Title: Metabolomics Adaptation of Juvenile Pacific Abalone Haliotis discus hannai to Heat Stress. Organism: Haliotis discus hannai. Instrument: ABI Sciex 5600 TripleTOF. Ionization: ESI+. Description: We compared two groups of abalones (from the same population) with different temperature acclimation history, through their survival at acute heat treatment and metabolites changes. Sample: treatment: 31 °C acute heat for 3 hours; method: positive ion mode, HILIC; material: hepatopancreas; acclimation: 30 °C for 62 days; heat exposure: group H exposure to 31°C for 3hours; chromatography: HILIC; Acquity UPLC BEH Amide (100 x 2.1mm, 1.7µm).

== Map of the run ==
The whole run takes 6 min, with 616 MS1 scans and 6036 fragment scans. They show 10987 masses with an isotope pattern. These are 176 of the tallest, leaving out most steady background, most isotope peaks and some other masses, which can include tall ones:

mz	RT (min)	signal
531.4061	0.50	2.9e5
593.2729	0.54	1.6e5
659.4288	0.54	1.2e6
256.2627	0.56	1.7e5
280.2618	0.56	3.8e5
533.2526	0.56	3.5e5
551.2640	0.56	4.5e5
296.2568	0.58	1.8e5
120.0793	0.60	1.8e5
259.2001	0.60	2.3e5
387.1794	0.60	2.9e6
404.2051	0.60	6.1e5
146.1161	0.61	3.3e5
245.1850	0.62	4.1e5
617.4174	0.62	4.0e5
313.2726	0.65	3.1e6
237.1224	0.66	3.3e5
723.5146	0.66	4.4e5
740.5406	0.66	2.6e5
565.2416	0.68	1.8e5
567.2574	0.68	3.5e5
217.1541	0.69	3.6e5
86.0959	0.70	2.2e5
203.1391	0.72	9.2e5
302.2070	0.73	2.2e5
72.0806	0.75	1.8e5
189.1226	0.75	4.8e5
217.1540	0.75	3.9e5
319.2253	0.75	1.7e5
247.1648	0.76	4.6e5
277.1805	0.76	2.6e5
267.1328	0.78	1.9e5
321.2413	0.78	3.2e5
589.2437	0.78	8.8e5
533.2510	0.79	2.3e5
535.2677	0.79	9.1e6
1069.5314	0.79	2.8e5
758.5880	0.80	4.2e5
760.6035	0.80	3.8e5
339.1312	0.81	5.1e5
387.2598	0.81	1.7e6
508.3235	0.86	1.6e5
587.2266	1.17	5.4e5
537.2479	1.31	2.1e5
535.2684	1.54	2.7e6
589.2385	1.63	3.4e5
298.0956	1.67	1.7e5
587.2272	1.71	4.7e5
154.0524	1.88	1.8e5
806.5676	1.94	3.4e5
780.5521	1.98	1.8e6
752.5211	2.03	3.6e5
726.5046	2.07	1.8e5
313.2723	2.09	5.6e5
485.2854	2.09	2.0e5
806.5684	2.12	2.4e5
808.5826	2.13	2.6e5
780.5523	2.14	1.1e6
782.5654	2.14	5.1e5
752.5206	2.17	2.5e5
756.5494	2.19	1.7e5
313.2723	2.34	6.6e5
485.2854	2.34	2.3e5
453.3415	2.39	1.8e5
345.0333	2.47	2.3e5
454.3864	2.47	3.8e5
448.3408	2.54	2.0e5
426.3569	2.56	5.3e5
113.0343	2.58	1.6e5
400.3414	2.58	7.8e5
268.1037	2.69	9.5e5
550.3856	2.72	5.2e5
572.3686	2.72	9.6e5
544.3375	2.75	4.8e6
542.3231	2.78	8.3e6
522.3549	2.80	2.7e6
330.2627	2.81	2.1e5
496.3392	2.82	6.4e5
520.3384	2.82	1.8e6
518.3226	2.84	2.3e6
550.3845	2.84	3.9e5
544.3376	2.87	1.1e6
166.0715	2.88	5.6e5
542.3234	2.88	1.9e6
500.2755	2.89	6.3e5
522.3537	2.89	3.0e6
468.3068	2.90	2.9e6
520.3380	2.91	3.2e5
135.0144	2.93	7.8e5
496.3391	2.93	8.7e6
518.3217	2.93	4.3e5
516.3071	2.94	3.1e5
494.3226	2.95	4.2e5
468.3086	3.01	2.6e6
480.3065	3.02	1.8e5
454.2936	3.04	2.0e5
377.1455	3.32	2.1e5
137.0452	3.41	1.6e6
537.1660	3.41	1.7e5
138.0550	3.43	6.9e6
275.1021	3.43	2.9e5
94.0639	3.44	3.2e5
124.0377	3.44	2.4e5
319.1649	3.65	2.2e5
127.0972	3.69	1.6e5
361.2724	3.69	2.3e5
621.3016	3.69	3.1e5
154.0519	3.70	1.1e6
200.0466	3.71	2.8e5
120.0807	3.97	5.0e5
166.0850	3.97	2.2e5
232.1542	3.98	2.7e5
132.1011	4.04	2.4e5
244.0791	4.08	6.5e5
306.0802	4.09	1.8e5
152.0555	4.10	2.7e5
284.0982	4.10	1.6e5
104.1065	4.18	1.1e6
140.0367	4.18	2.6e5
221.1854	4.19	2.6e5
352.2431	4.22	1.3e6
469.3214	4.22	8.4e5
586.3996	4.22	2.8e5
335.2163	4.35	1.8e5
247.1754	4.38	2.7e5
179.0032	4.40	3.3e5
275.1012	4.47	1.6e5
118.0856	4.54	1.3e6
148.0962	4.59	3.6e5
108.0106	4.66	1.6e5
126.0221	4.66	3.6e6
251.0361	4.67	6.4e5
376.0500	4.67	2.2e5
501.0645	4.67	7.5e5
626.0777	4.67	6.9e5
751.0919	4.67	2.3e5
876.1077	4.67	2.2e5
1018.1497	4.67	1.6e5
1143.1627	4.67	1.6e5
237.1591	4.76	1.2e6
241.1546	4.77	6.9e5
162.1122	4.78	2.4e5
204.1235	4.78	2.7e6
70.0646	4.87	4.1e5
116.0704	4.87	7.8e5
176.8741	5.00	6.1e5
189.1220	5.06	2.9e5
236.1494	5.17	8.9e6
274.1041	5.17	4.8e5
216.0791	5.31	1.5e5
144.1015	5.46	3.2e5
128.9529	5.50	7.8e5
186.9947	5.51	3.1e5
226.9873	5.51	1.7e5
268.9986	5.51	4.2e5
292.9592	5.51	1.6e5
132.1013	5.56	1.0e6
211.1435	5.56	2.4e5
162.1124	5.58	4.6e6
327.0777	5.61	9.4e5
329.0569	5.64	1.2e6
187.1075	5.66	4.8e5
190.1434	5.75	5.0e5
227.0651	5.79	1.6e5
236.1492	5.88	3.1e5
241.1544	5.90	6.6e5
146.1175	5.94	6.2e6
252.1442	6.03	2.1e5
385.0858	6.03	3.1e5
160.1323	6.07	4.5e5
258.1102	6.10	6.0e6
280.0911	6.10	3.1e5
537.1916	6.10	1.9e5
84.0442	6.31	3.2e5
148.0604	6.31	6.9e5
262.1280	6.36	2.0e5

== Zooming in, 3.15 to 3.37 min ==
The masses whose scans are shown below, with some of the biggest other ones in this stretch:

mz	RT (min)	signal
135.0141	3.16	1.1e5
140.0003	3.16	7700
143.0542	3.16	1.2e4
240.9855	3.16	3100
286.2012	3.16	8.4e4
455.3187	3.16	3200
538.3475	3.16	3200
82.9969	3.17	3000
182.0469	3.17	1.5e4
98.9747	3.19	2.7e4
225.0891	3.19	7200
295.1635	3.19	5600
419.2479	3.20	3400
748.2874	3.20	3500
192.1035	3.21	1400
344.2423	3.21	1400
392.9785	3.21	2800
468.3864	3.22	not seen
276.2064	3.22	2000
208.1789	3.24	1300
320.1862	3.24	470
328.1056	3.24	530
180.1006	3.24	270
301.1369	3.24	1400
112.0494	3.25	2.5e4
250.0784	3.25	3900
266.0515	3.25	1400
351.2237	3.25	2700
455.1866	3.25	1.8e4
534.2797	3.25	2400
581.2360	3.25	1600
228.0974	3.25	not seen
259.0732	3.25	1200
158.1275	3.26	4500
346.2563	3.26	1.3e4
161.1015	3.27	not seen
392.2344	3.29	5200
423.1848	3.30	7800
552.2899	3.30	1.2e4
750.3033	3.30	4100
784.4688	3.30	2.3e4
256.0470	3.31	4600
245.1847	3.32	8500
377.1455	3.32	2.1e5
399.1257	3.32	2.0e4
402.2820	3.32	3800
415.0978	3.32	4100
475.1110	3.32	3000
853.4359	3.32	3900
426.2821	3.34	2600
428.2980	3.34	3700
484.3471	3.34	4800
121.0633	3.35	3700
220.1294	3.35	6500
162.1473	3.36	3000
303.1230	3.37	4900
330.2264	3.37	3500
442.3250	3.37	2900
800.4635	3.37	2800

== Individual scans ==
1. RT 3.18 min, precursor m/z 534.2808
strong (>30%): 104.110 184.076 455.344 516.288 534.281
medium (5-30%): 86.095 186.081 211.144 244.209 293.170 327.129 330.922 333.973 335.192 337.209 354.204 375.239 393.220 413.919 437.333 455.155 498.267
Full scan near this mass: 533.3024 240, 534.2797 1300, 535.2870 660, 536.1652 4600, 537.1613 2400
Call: Precursor loses 2 H2O to 498.267. Formula: undetermined. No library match.

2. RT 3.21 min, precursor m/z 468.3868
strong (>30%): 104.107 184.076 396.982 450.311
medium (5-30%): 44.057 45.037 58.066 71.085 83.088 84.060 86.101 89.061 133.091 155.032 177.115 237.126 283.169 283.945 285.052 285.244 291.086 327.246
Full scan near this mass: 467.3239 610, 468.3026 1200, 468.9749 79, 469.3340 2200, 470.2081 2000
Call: Small ions: 104.107 C5H14NO+, 89.061 C4H9O2+, 71.085 C5H11+, 58.066 C3H8N+. Commonly read as 104.107 (choline), 89.061 (polyethylene glycol unit), though other structures fit. Formula: undetermined. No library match.

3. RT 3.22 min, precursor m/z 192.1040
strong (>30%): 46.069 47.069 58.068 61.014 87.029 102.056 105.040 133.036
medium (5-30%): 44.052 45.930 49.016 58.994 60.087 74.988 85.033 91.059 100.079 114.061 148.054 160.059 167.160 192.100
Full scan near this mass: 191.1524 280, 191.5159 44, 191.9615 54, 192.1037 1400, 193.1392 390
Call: Small ions: 102.056 C4H8NO2+. Formula: undetermined. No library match.

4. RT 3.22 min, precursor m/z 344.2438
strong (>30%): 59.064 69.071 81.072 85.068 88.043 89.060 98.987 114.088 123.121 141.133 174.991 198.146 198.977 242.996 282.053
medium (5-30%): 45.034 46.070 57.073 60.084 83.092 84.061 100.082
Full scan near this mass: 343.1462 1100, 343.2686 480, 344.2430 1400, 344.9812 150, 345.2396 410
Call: Small ions: 89.060 C4H9O2+, 81.072 C6H9+, 69.071 C5H9+, 45.034 C2H5O+. Commonly read as 89.060 (polyethylene glycol unit), though other structures fit. Formula: undetermined. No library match.

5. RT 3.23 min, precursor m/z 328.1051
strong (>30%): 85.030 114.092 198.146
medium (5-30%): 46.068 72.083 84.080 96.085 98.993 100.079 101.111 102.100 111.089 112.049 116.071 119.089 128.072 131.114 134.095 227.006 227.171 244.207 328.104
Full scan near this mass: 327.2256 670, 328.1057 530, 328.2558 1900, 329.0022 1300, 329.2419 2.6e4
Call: Small ions: 116.071 C5H10NO2+, 85.030 C4H5O2+, 84.080 C5H10N+, 72.083 C4H10N+. Commonly read as 84.080 (lysine or pipecolate immonium), though other structures fit. Formula: undetermined. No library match. The spectrum may be mixed.

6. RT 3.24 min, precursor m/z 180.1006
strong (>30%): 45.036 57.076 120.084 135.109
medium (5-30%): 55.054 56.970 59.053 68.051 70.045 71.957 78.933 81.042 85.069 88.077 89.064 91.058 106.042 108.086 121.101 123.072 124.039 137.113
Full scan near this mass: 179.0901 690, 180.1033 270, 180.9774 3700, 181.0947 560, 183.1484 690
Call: Precursor loses C4H8 to 124.039. Small ions: 88.077 C4H10NO+, 68.051 C4H6N+, 55.054 C4H7+. Formula: undetermined. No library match.

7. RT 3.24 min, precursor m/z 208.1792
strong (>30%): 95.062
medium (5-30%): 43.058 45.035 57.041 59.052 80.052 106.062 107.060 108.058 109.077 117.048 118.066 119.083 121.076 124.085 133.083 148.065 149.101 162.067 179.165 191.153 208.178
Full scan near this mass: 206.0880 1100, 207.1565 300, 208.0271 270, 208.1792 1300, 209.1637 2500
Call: Tentative formulas, best first: C12H22N3+, score 0.53. Top candidate: [M+H]+ of C12H21N3. Assuming C12H22N3+: assigned ions: 121.076 C7H9N2+, 109.077 C6H9N2+, 107.060 C6H7N2+, 95.062 C5H7N2+, 80.052 C5H6N+. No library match.

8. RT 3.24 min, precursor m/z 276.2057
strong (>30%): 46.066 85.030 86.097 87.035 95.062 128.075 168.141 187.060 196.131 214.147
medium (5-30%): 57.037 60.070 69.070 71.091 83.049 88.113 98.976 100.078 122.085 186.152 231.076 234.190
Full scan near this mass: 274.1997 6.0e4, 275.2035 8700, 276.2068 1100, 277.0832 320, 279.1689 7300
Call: Small ions: 168.141 C10H18NO+, 100.078 C5H10NO+, 95.062 C5H7N2+, 88.113 C5H14N+, 86.097 C5H12N+, 69.070 C5H9+, 46.066 C2H8N+. Commonly read as 86.097 (leucine or isoleucine immonium), though other structures fit. Formula: undetermined. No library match.

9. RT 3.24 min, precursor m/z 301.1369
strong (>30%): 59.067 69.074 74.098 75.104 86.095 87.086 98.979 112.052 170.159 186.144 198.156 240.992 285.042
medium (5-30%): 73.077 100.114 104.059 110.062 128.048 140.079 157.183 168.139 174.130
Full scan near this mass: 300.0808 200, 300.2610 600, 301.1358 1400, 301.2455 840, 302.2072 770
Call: Small ions: 74.098 C4H12N+, 73.077 C3H9N2+. Formula: undetermined. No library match.

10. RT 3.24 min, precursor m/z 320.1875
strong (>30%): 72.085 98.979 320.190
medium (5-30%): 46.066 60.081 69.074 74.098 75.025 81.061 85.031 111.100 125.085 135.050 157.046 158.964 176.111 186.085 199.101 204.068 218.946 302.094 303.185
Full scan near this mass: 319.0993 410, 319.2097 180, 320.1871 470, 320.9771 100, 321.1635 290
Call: Small ions: 74.098 C4H12N+, 60.081 C3H10N+, 46.066 C2H8N+. Formula: undetermined. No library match.

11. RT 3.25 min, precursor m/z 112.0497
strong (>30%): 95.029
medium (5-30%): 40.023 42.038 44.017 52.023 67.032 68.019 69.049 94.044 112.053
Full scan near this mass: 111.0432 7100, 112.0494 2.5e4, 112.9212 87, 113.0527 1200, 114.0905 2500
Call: Ion formula probably C4H6N3O+. May be an in-source fragment. Some main peaks are unassigned, so the spectrum may be mixed.

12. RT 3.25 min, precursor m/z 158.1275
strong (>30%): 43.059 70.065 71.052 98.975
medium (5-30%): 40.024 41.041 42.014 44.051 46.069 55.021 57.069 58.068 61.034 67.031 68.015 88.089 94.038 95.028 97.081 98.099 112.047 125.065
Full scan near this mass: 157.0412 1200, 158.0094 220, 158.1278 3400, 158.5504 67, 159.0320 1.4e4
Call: Small ions: 70.065 C4H8N+, 57.069 C4H9+. Commonly read as 70.065 (proline immonium), though other structures fit. Formula: undetermined. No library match.

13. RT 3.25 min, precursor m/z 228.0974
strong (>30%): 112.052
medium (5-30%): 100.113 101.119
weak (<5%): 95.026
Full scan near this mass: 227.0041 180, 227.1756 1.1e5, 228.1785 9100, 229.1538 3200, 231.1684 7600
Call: [M+H]+ of C9H13N3O4, probably Deoxycytidine, N=c1ccn(C2CC(O)C(CO)O2)c(O)n1.
Assigned peaks: m/z 95.026 C4H3N2O+; m/z 100.113 C6H14N+; m/z 112.052 C4H6N3O+ (piece *n1ccc(=N)nc1O)
Chance of each structure for C9H13N3O4 [M+H]+: 0.78 Deoxycytidine, N=c1ccn(C2CC(O)C(CO)O2)c(O)n1; 0.22 none of these

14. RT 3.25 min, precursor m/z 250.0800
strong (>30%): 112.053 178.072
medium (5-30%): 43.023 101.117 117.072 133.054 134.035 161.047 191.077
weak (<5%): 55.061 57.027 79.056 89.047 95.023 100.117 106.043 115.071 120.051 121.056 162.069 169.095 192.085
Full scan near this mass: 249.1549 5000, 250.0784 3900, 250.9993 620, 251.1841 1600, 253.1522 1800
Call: [M+Na]+ of C9H13N3O4, probably Deoxycytidine, N=c1ccn(C2CC(O)C(CO)O2)c(O)n1. This ion alone may not settle the call.
Assigned peaks: m/z 79.056 C6H7+; m/z 162.069 C8H8N3O+

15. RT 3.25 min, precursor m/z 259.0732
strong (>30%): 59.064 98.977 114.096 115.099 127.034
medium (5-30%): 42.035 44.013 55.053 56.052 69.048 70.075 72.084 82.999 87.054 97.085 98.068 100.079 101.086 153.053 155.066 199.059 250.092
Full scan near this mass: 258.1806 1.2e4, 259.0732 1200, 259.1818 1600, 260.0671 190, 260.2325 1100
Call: Precursor loses C5H8O4 to 127.034. Small ions: 55.053 C4H7+, 42.035 C2H4N+. Formula: undetermined. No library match. The spectrum may be mixed.

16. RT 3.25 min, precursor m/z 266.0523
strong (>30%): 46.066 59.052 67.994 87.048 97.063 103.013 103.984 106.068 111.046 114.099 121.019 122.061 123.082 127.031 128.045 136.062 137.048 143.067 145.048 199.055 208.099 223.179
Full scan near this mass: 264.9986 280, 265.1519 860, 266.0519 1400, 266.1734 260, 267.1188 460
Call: Comes out with scan 14, and the two masses fit one molecule, C9H13N3O4, as [M+Na]+ there and [M+K]+ here. That would make the ion C9H13KN3O4+.

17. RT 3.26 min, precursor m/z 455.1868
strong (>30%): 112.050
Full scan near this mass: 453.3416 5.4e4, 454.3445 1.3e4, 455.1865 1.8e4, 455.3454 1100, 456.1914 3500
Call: [2M+H]+ of C9H13N3O4, probably Deoxycytidine, N=c1ccn(C2CC(O)C(CO)O2)c(O)n1. This ion alone may not settle the call.
Assigned peaks: m/z 112.050 C4H6N3O+ (piece *n1ccc(=N)nc1O)

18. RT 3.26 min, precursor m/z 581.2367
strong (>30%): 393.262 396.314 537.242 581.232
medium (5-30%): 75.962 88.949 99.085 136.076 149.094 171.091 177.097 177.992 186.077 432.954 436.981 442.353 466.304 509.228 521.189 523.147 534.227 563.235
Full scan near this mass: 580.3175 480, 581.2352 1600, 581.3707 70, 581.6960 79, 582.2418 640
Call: Precursor loses H2O to 563.235. Formula: undetermined. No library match.

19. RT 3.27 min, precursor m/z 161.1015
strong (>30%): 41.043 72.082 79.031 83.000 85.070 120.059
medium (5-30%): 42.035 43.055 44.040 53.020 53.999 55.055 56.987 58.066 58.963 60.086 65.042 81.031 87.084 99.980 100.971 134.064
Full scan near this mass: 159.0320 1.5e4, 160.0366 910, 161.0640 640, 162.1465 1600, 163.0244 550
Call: Small ions: 55.055 C4H7+, 43.055 C3H7+. Formula: undetermined. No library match.

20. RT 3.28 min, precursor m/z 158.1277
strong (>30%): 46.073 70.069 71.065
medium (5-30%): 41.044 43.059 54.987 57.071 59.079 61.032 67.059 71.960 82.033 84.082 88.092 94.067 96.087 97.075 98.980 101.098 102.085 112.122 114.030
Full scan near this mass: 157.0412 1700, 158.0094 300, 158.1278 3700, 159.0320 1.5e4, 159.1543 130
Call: Ion formula probably C7H16N3O+. Some main peaks are unassigned, so the spectrum may be mixed.

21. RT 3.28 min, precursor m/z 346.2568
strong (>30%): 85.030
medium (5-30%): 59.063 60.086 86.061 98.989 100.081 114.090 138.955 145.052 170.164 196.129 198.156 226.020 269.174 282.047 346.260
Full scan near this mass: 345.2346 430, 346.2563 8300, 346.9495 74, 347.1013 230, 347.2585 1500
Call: Ion formula probably C18H36NO5+.
Assigned peaks: m/z 85.030 C4H5O2+; m/z 86.061 C4H8NO+; m/z 145.052 C6H9O4+; m/z 269.174 C15H25O4+; m/z 346.260 C18H36NO5+ precursor

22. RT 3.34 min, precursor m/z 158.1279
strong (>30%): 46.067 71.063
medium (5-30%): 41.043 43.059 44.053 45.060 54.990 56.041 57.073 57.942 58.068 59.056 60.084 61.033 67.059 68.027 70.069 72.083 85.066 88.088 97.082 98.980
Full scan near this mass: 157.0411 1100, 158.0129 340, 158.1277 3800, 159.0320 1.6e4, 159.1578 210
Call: Small ions: 88.088 C3H10N3+. Formula: undetermined. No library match.

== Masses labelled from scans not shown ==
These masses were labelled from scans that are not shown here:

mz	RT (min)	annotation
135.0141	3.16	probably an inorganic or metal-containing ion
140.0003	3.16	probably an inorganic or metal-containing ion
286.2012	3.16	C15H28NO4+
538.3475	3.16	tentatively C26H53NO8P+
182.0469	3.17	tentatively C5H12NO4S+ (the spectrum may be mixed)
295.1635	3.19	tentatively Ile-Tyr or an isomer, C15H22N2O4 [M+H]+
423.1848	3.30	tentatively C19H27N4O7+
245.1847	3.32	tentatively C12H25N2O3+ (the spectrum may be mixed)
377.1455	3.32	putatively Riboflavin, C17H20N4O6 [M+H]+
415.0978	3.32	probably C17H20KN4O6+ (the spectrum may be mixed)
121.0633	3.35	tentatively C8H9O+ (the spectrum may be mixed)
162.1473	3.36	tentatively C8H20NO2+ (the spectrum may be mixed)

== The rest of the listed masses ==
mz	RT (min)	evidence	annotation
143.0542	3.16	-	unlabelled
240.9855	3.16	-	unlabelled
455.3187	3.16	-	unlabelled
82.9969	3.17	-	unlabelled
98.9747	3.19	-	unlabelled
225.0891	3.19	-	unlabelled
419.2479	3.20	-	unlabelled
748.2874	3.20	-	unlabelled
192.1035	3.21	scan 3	unlabelled
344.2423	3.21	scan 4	unlabelled
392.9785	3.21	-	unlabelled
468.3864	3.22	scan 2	unlabelled
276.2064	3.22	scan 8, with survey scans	probably an isotope peak of 274.1996
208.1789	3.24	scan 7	unlabelled
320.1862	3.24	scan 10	unlabelled
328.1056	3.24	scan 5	unlabelled
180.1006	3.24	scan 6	unlabelled
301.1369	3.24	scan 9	unlabelled
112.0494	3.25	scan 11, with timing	C4H6N3O+, probably an in-source fragment of the molecule that gives 455.1866 (likely Deoxycytidine)
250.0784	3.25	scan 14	likely Deoxycytidine, C9H13N3O4 [M+Na]+
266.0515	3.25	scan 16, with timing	probably [M+K]+ of the molecule that gives 250.0784 (likely Deoxycytidine)
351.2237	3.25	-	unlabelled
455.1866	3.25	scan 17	likely Deoxycytidine, C9H13N3O4 [2M+H]+
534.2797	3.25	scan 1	unlabelled
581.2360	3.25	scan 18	unlabelled
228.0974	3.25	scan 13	likely Deoxycytidine, C9H13N3O4 [M+H]+ (not in the survey scan, so doubtful)
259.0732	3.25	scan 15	unlabelled
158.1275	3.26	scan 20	tentatively C7H16N3O+ (the spectrum may be mixed)
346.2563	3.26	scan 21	tentatively C18H36NO5+
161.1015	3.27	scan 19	unlabelled
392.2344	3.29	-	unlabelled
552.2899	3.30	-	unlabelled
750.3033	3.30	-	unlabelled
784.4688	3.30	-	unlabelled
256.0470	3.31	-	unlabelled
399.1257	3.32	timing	probably [M+Na]+ of the molecule that gives 377.1455 (putatively Riboflavin)
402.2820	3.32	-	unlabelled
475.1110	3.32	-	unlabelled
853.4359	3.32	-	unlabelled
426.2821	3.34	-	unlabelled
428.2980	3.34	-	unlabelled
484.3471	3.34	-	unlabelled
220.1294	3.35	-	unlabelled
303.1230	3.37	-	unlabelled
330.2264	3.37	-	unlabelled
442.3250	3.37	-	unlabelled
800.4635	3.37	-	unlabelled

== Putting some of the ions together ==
- At 3.25 min, 2 masses probably come from one molecule, likely Deoxycytidine (C9H13N3O4): 250.0784 [M+Na]+ and 266.0515 [M+K]+.
- At 3.25 min, 2 masses probably come from one molecule, likely Deoxycytidine (C9H13N3O4): 455.1866 [2M+H]+ and 112.0494 fragment.
- At 3.32 min, 2 masses probably come from one molecule, putatively Riboflavin (C17H20N4O6): 377.1455 [M+H]+ and 399.1257 [M+Na]+.